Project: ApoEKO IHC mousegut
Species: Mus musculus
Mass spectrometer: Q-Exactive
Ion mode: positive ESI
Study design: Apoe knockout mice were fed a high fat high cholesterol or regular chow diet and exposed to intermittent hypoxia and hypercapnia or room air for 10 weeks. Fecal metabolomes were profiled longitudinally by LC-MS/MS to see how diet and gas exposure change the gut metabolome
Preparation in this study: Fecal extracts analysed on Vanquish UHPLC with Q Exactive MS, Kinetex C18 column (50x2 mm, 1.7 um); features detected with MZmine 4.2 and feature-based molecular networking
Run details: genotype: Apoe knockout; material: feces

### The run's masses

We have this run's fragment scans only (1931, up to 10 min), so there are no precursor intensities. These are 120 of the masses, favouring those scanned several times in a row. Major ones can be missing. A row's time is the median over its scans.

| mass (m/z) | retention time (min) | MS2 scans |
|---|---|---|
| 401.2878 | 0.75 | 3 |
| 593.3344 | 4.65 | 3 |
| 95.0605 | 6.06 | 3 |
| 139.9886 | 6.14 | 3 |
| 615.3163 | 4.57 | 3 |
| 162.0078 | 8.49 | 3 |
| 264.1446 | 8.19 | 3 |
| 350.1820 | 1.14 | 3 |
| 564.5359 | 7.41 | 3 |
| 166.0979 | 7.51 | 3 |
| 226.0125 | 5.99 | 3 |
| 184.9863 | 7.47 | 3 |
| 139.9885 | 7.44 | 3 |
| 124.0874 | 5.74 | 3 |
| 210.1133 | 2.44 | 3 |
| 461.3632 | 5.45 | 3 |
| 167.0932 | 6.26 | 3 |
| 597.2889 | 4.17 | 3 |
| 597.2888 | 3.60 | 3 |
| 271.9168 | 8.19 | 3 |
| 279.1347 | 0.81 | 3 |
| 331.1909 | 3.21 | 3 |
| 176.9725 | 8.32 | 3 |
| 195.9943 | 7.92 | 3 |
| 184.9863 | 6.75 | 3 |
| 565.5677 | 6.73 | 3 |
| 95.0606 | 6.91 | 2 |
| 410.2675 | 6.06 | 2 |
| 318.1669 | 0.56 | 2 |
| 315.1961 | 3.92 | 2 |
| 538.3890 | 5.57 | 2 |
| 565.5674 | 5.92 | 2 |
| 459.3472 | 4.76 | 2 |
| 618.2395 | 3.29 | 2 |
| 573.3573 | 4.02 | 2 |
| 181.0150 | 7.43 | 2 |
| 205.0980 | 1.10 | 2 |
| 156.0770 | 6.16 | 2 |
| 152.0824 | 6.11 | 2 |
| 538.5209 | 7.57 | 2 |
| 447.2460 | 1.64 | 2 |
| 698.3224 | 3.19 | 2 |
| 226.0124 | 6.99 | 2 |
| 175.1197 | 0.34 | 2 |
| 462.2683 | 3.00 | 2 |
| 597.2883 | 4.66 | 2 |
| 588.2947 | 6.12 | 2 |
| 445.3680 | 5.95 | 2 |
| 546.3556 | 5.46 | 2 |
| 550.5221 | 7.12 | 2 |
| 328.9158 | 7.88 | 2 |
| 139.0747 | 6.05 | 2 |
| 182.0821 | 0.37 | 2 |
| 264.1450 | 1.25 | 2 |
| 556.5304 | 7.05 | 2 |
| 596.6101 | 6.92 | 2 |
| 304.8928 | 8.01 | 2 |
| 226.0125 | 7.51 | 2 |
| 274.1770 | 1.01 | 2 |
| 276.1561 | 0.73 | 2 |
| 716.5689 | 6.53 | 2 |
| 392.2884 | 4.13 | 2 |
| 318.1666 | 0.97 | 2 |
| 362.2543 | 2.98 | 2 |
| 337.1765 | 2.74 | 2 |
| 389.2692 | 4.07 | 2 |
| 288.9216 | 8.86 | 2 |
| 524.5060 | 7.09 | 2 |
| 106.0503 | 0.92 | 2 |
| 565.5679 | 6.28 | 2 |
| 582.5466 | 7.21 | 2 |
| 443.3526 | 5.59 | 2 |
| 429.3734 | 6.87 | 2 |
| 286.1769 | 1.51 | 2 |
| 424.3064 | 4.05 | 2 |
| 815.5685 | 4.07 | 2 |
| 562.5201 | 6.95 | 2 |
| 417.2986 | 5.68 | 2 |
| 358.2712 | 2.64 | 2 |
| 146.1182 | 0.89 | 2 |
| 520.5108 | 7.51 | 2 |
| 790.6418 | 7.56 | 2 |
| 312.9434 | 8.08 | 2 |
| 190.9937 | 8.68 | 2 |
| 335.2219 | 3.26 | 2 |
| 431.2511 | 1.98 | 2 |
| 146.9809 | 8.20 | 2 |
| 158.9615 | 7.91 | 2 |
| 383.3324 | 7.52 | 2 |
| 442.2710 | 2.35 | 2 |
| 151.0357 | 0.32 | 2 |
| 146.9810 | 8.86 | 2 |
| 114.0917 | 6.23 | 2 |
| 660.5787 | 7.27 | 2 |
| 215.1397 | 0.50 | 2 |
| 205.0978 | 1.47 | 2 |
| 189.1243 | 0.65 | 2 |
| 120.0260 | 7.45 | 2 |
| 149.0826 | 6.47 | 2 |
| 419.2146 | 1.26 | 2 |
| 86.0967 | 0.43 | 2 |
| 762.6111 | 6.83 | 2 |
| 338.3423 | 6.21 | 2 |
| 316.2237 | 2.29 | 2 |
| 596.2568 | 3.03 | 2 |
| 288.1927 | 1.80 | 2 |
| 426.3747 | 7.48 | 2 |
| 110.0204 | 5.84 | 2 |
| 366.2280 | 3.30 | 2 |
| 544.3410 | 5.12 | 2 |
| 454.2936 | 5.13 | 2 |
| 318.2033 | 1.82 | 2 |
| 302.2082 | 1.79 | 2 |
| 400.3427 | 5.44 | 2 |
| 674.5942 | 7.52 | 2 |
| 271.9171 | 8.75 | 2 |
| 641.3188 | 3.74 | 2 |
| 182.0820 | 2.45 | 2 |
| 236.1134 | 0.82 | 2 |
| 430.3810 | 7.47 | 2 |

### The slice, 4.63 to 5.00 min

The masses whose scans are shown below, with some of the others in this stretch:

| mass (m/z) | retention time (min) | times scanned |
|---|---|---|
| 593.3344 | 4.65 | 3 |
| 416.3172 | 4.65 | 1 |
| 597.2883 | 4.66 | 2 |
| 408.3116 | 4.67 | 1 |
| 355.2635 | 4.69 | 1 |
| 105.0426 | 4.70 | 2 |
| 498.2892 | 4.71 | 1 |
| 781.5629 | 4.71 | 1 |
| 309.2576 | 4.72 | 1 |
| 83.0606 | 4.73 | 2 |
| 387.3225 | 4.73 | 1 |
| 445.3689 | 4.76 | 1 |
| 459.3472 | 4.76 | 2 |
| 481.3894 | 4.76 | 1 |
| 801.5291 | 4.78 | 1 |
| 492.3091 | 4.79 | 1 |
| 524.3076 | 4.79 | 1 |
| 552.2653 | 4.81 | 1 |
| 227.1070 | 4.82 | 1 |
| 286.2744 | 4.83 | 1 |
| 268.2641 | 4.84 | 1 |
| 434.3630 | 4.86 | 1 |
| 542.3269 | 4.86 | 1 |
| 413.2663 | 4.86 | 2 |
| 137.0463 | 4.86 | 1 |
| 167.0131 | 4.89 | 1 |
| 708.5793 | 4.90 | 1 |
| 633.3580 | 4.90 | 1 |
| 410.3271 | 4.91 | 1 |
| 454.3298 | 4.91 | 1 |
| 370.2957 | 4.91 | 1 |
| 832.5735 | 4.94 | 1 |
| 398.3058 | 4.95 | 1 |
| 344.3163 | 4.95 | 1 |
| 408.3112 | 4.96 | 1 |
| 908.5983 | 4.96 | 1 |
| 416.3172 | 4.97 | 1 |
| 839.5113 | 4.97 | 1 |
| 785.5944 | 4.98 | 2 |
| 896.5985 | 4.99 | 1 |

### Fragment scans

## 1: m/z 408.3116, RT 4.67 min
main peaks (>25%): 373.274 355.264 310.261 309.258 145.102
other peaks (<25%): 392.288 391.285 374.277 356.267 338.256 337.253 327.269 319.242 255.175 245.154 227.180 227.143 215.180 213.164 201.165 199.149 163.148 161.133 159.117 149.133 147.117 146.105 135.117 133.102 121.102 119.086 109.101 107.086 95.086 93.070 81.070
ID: Tentative: 12-Ketolithocholic acid (C24H38O4, [M+NH4]+), CC(CCC(=O)O)C1CCC2C3CCC4CC(O)CCC4(C)C3CC(=O)C12C, or a close isomer. (Steroids and steroid derivatives).
Peak formulas, by exact mass: 391.285 = C24H39O4+ (NH3 lost); 373.274 = C24H37O3+ (H2O + NH3 lost); 355.264 = C24H35O2+ (2 H2O + NH3 lost); 337.253 = C24H33O+; 309.258 = C23H33+; 215.180 = C16H23+; 213.164 = C16H21+; 201.165 = C15H21+; 199.149 = C15H19+; 163.148 = C12H19+; 161.133 = C12H17+; 159.117 = C12H15+; 149.133 = C11H17+; 147.117 = C11H15+; 145.102 = C11H13+; 135.117 = C10H15+; 133.102 = C10H13+; 121.102 = C9H13+; 119.086 = C9H11+; 109.101 = C8H13+; 107.086 = C8H11+; 95.086 = C7H11+; 93.070 = C7H9+; 81.070 = C6H9+

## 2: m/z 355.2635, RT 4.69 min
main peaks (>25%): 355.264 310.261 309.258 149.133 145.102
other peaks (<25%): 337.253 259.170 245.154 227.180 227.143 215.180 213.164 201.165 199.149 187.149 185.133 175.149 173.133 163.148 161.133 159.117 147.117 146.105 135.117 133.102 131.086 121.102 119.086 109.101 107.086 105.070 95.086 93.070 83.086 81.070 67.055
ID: Appears at about the same time as scan 1, and the two masses fit one molecule, C24H38O4, as [M+NH4]+ there and [M+H-2H2O]+ here. So this ion is probably C24H35O2+.
Peak formulas, by exact mass: 355.264 = precursor; 337.253 = C24H33O+ (H2O lost); 309.258 = C23H33+ (CH2O2 lost); 259.170 = C17H23O2+ (C7H12 lost); 245.154 = C16H21O2+; 227.180 = C17H23+; 227.143 = C16H19O+; 215.180 = C16H23+; 213.164 = C16H21+; 201.165 = C15H21+; 199.149 = C15H19+; 187.149 = C14H19+; 185.133 = C14H17+; 175.149 = C13H19+; 173.133 = C13H17+; 163.148 = C12H19+; 161.133 = C12H17+; 159.117 = C12H15+; 149.133 = C11H17+; 147.117 = C11H15+; 145.102 = C11H13+; 135.117 = C10H15+; 133.102 = C10H13+; 131.086 = C10H11+; 121.102 = C9H13+; 119.086 = C9H11+; 109.101 = C8H13+; 107.086 = C8H11+; 105.070 = C8H9+; 95.086 = C7H11+; 93.070 = C7H9+; 83.086 = C6H11+; 81.070 = C6H9+; 67.055 = C5H7+

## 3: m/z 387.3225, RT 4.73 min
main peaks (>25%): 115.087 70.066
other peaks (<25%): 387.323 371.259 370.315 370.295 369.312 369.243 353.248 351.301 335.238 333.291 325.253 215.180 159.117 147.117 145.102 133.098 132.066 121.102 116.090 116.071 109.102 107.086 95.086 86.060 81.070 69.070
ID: [M+H]+ of C21H42N2O4; a weak lead is 3-hydroxyhexadecanoyl ornithine, CCCCCCCCCCCCCC(O)CC(=O)NC(CCCN)C(=O)O or something close to it. (p = 0.54). Likely class: Carboxylic acids and derivatives.
Peak formulas, by exact mass: 387.323 = precursor; 369.312 = C21H41N2O3+ (H2O lost); 351.301 = C21H39N2O2+ (2 H2O lost); 132.066 = C5H10NO3+; 116.071 = C5H10NO2+; 115.087 = C5H11N2O+; 86.060 = C4H8NO+; 70.066 = C4H8N+

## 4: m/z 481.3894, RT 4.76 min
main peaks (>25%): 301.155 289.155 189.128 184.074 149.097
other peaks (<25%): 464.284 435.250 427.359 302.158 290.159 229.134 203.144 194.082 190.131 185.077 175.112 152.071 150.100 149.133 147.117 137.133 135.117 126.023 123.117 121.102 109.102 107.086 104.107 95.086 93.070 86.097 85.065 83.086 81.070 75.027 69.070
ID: Small ions: 152.071 C8H10NO2+, 149.097 C10H13O+, 123.117 C9H15+, 109.102 C8H13+, 104.107 C5H14NO+, 95.086 C7H11+, 86.097 C5H12N+, 81.070 C6H9+.

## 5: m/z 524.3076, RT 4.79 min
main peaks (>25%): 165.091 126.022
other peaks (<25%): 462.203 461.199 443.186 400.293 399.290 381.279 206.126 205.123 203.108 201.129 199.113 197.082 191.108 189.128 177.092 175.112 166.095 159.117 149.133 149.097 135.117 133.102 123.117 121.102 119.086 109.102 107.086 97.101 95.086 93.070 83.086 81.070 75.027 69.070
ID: Best ion formula, uncertain: C28H46NO6S+. A better scan would help confirm this. (p = 0.86).
Peak formulas, by exact mass: 399.290 = C26H39O3+; 205.123 = C13H17O2+; 203.108 = C13H15O2+; 197.082 = C10H13O4+; 191.108 = C12H15O2+; 189.128 = C13H17O+; 177.092 = C11H13O2+; 175.112 = C12H15O+; 165.091 = C10H13O2+; 159.117 = C12H15+; 149.133 = C11H17+; 149.097 = C10H13O+; 126.022 = C2H8NO3S+; 123.117 = C9H15+; 121.102 = C9H13+; 119.086 = C9H11+; 109.102 = C8H13+; 107.086 = C8H11+; 95.086 = C7H11+; 93.070 = C7H9+; 81.070 = C6H9+; 75.027 = C3H7S+; 69.070 = C5H9+

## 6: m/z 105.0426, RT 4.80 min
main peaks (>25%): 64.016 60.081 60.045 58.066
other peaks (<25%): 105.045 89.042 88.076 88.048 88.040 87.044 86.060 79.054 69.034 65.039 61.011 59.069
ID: Ion formula C4H6N2Na+; adduct and structure open. This ion alone may not settle the call.

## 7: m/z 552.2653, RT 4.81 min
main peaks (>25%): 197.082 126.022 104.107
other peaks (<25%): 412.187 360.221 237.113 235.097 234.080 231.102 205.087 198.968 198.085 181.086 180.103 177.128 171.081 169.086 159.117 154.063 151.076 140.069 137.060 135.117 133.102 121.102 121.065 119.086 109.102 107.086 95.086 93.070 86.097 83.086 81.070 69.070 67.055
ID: Best ion formula, uncertain: C24H42NO13+. The call may need more than this one scan. (p = 0.80).
Peak formulas, by exact mass: 237.113 = C13H17O4+; 235.097 = C13H15O4+; 231.102 = C14H15O3+; 197.082 = C10H13O4+; 180.103 = C10H14NO2+; 177.128 = C12H17O+; 169.086 = C9H13O3+; 159.117 = C12H15+; 151.076 = C9H11O2+; 135.117 = C10H15+; 133.102 = C10H13+; 121.102 = C9H13+; 119.086 = C9H11+; 109.102 = C8H13+; 107.086 = C8H11+; 95.086 = C7H11+; 93.070 = C7H9+; 81.070 = C6H9+; 67.055 = C5H7+

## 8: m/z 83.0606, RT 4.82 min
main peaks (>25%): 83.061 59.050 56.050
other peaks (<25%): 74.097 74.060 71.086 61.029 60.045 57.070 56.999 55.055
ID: Tentatively Fomepizole, Cc1cn[nH]c1 (C4H6N2, [M+H]+).

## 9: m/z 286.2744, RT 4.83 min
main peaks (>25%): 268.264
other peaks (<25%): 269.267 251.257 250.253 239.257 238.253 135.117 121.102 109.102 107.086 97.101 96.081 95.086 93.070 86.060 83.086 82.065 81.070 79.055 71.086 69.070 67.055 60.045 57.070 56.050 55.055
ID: Likely formula C17H35NO2 ([M+H]+, ion C17H36NO2+). (p = 0.96). Likely class: Organooxygen compounds.
Peak formulas, by exact mass: 268.264 = C17H34NO+ (H2O lost); 250.253 = C17H32N+ (2 H2O lost); 238.253 = C16H32N+ (CH4O2 lost); 109.102 = C8H13+; 97.101 = C7H13+; 95.086 = C7H11+; 93.070 = C7H9+; 83.086 = C6H11+; 81.070 = C6H9+; 69.070 = C5H9+; 67.055 = C5H7+; 57.070 = C4H9+; 56.050 = C3H6N+; 55.055 = C4H7+

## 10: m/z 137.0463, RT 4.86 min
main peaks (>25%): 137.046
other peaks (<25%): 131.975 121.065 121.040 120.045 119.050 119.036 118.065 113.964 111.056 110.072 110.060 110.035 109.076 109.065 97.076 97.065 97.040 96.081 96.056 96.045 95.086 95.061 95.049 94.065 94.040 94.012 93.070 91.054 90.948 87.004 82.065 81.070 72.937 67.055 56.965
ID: Best ion formula, uncertain: C5H5N4O+. A better scan would help confirm this.

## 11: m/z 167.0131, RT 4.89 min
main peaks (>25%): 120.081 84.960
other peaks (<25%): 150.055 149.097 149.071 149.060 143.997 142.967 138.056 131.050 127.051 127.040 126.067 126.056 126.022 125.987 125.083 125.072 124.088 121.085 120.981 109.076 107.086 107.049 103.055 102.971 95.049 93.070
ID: Probably not a sample metabolite as such: calcium adduct ion, CaC5H7N2O2+. A better scan would help confirm this. (p = 0.84)

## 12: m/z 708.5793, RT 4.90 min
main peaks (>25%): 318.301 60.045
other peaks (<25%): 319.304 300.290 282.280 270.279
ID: Best ion formula, uncertain: C42H78NO7+. (p = 0.62).
Possible structures for C42H77NO7 [M+H]+ (probability): CCCCCCCCCCCCCCC(O)C(O)C(CO)NC(=O)CCC(C)C1CCC2C3C(O)CC4CC(O)CCC4(C)C3CC(O)C12C (in silico), p=11%; CCCCCCCCCCCCCCC(O)C(O)C(CO)NC(=O)CCC(C)C1CCC2C3C(O)C(O)C4CC(O)CCC4(C)C3CCC12C (in silico), p=5%; not listed, p=84%
Peak formulas, by exact mass: 318.301 = C18H40NO3+; 300.290 = C18H38NO2+; 282.280 = C18H36NO+; 60.045 = C2H6NO+

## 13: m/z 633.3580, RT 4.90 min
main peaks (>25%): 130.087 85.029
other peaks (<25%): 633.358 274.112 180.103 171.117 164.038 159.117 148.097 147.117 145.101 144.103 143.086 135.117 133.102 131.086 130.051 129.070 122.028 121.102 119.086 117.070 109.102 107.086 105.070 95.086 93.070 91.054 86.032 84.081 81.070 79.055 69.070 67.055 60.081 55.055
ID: Small ions: 159.117 C12H15+, 145.101 C11H13+, 144.103 C7H14NO2+, 131.086 C10H11+, 130.087 C6H12NO2+, 129.070 C10H9+, 119.086 C9H11+, 117.070 C9H9+, 107.086 C8H11+, 105.070 C8H9+, 95.086 C7H11+, 93.070 C7H9+, 91.054 C7H7+, 85.029 C4H5O2+, 84.081 C5H10N+, 81.070 C6H9+, 79.055 C6H7+, 67.055 C5H7+, 60.081 C3H10N+. Often a marker: 91.054 (benzyl or tropylium), 85.029 (the acylcarnitine marker); isomers are possible. Candidate ion formulas, none certain: C34H53N2O7S+, score 0.31.

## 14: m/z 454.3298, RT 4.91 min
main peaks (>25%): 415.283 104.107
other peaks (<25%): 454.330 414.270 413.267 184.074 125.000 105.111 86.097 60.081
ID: Probably LPC O-14:0, C22H48NO6P, as [M+H]+. (p = 0.82).
Peak formulas, by exact mass: 454.330 = precursor; 184.074 = C5H15NO4P+; 125.000 = C2H6O4P+; 104.107 = C5H14NO+; 86.097 = C5H12N+; 60.081 = C3H10N+

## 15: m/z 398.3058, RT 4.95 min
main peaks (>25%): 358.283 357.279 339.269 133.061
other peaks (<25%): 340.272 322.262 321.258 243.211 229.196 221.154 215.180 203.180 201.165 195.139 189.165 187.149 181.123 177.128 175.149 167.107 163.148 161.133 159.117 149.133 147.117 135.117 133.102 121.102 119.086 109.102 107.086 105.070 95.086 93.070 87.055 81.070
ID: Best ion formula, uncertain: C26H40NO2+. (p = 0.65).
Possible structures for C26H43NO4 [M+H-2H2O]+ (probability): CC(=O)NC1CC2CC(O)CCC2(C)C2CCC3(C)C(C(C)CCC(=O)O)CCC3C12, p=10%; CC(=O)NC1CCC2(C)C(C1)CC(O)C1C2CCC2(C)C(C(C)CCC(=O)O)CCC12 (in silico), p=7%; not listed, p=83%
Peak formulas, by exact mass: 357.279 = C24H37O2+ (C2H3N lost); 339.269 = C24H35O+ (C2H5NO lost); 321.258 = C24H33+ (C2H7NO2 lost); 243.211 = C18H27+; 229.196 = C17H25+; 221.154 = C14H21O2+; 215.180 = C16H23+; 203.180 = C15H23+; 201.165 = C15H21+; 195.139 = C12H19O2+; 189.165 = C14H21+; 187.149 = C14H19+; 181.123 = C11H17O2+; 177.128 = C12H17O+; 175.149 = C13H19+; 167.107 = C10H15O2+; 163.148 = C12H19+; 161.133 = C12H17+; 159.117 = C12H15+; 149.133 = C11H17+; 147.117 = C11H15+; 135.117 = C10H15+; 133.102 = C10H13+; 121.102 = C9H13+; 119.086 = C9H11+; 109.102 = C8H13+; 107.086 = C8H11+; 105.070 = C8H9+; 95.086 = C7H11+; 93.070 = C7H9+; 81.070 = C6H9+

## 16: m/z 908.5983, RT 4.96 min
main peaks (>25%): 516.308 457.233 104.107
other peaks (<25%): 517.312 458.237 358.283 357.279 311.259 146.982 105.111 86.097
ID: Small ions: 104.107 C5H14NO+, 86.097 C5H12N+. Often a marker: 104.107 (choline); isomers are possible.

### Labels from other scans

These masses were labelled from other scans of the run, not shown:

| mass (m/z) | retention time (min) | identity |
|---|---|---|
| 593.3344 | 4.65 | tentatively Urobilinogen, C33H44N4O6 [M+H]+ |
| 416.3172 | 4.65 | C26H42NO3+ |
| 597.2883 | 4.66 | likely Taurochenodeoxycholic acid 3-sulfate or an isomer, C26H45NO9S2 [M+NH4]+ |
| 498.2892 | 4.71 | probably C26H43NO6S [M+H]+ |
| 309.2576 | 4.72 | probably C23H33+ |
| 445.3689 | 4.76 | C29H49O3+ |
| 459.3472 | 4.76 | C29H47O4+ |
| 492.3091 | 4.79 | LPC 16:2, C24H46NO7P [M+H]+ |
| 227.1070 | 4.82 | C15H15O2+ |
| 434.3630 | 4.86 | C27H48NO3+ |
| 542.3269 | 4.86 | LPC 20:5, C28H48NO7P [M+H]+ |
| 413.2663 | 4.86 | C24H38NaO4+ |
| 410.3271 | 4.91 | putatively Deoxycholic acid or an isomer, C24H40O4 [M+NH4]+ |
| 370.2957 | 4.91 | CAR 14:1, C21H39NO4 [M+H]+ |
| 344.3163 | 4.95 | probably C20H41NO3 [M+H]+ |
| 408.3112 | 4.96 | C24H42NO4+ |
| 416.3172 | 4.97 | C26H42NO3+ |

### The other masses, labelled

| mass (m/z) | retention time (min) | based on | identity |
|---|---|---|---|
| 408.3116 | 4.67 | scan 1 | tentatively 12-Ketolithocholic acid or an isomer, C24H38O4 [M+NH4]+ |
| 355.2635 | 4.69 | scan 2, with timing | probably [M+H-2H2O]+ of the molecule that gives 408.3116 (tentatively 12-Ketolithocholic acid or an isomer) |
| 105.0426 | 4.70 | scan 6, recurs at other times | probably C4H6N2Na+ (perhaps background, or a peak's tail) |
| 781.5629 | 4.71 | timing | probably [2M+H]+ of the molecule that gives 408.3116 (tentatively 12-Ketolithocholic acid or an isomer) |
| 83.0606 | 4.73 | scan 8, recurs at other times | tentatively Fomepizole, C4H6N2 [M+H]+ (perhaps background, or a peak's tail) |
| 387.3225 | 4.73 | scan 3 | tentatively 3-hydroxyhexadecanoyl ornithine or an isomer, C21H42N2O4 [M+H]+ |
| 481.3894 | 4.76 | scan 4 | unlabelled |
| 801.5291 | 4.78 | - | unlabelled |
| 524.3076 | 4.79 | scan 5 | tentatively C28H46NO6S+ |
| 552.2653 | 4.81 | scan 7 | tentatively C24H42NO13+ |
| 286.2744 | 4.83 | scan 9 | probably C17H35NO2 [M+H]+ |
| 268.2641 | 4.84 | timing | probably [M+H-H2O]+ of the molecule that gives 286.2744 (C17H35NO2) |
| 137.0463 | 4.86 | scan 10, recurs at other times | tentatively C5H5N4O+ (perhaps background, or a peak's tail) |
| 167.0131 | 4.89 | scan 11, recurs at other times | probably a calcium adduct ion (perhaps background, or a peak's tail) |
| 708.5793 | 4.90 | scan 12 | tentatively C42H78NO7+ |
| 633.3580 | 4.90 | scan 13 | unlabelled |
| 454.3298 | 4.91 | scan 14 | likely LPC O-14:0, C22H48NO6P [M+H]+ |
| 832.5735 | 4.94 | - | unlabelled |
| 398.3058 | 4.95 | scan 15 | tentatively C26H40NO2+ |
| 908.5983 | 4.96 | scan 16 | unlabelled |
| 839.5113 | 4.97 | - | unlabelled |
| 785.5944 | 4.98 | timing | probably [2M+H]+ of the molecule that gives 410.3271 (putatively Deoxycholic acid or an isomer) |
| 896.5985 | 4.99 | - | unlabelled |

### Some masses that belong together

- At 4.67 min, 3 masses probably come from one molecule, tentatively 12-Ketolithocholic acid or an isomer (C24H38O4): 408.3116 [M+NH4]+, 355.2635 [M+H-2H2O]+ and 781.5629 [2M+H]+.
- At 4.83 min, 2 masses probably come from one molecule, C17H35NO2: 286.2744 [M+H]+ and 268.2641 [M+H-H2O]+.
- At 4.91 min, 2 masses probably come from one molecule, putatively Deoxycholic acid or an isomer (C24H40O4): 410.3271 [M+NH4]+ and 785.5944 [2M+H]+.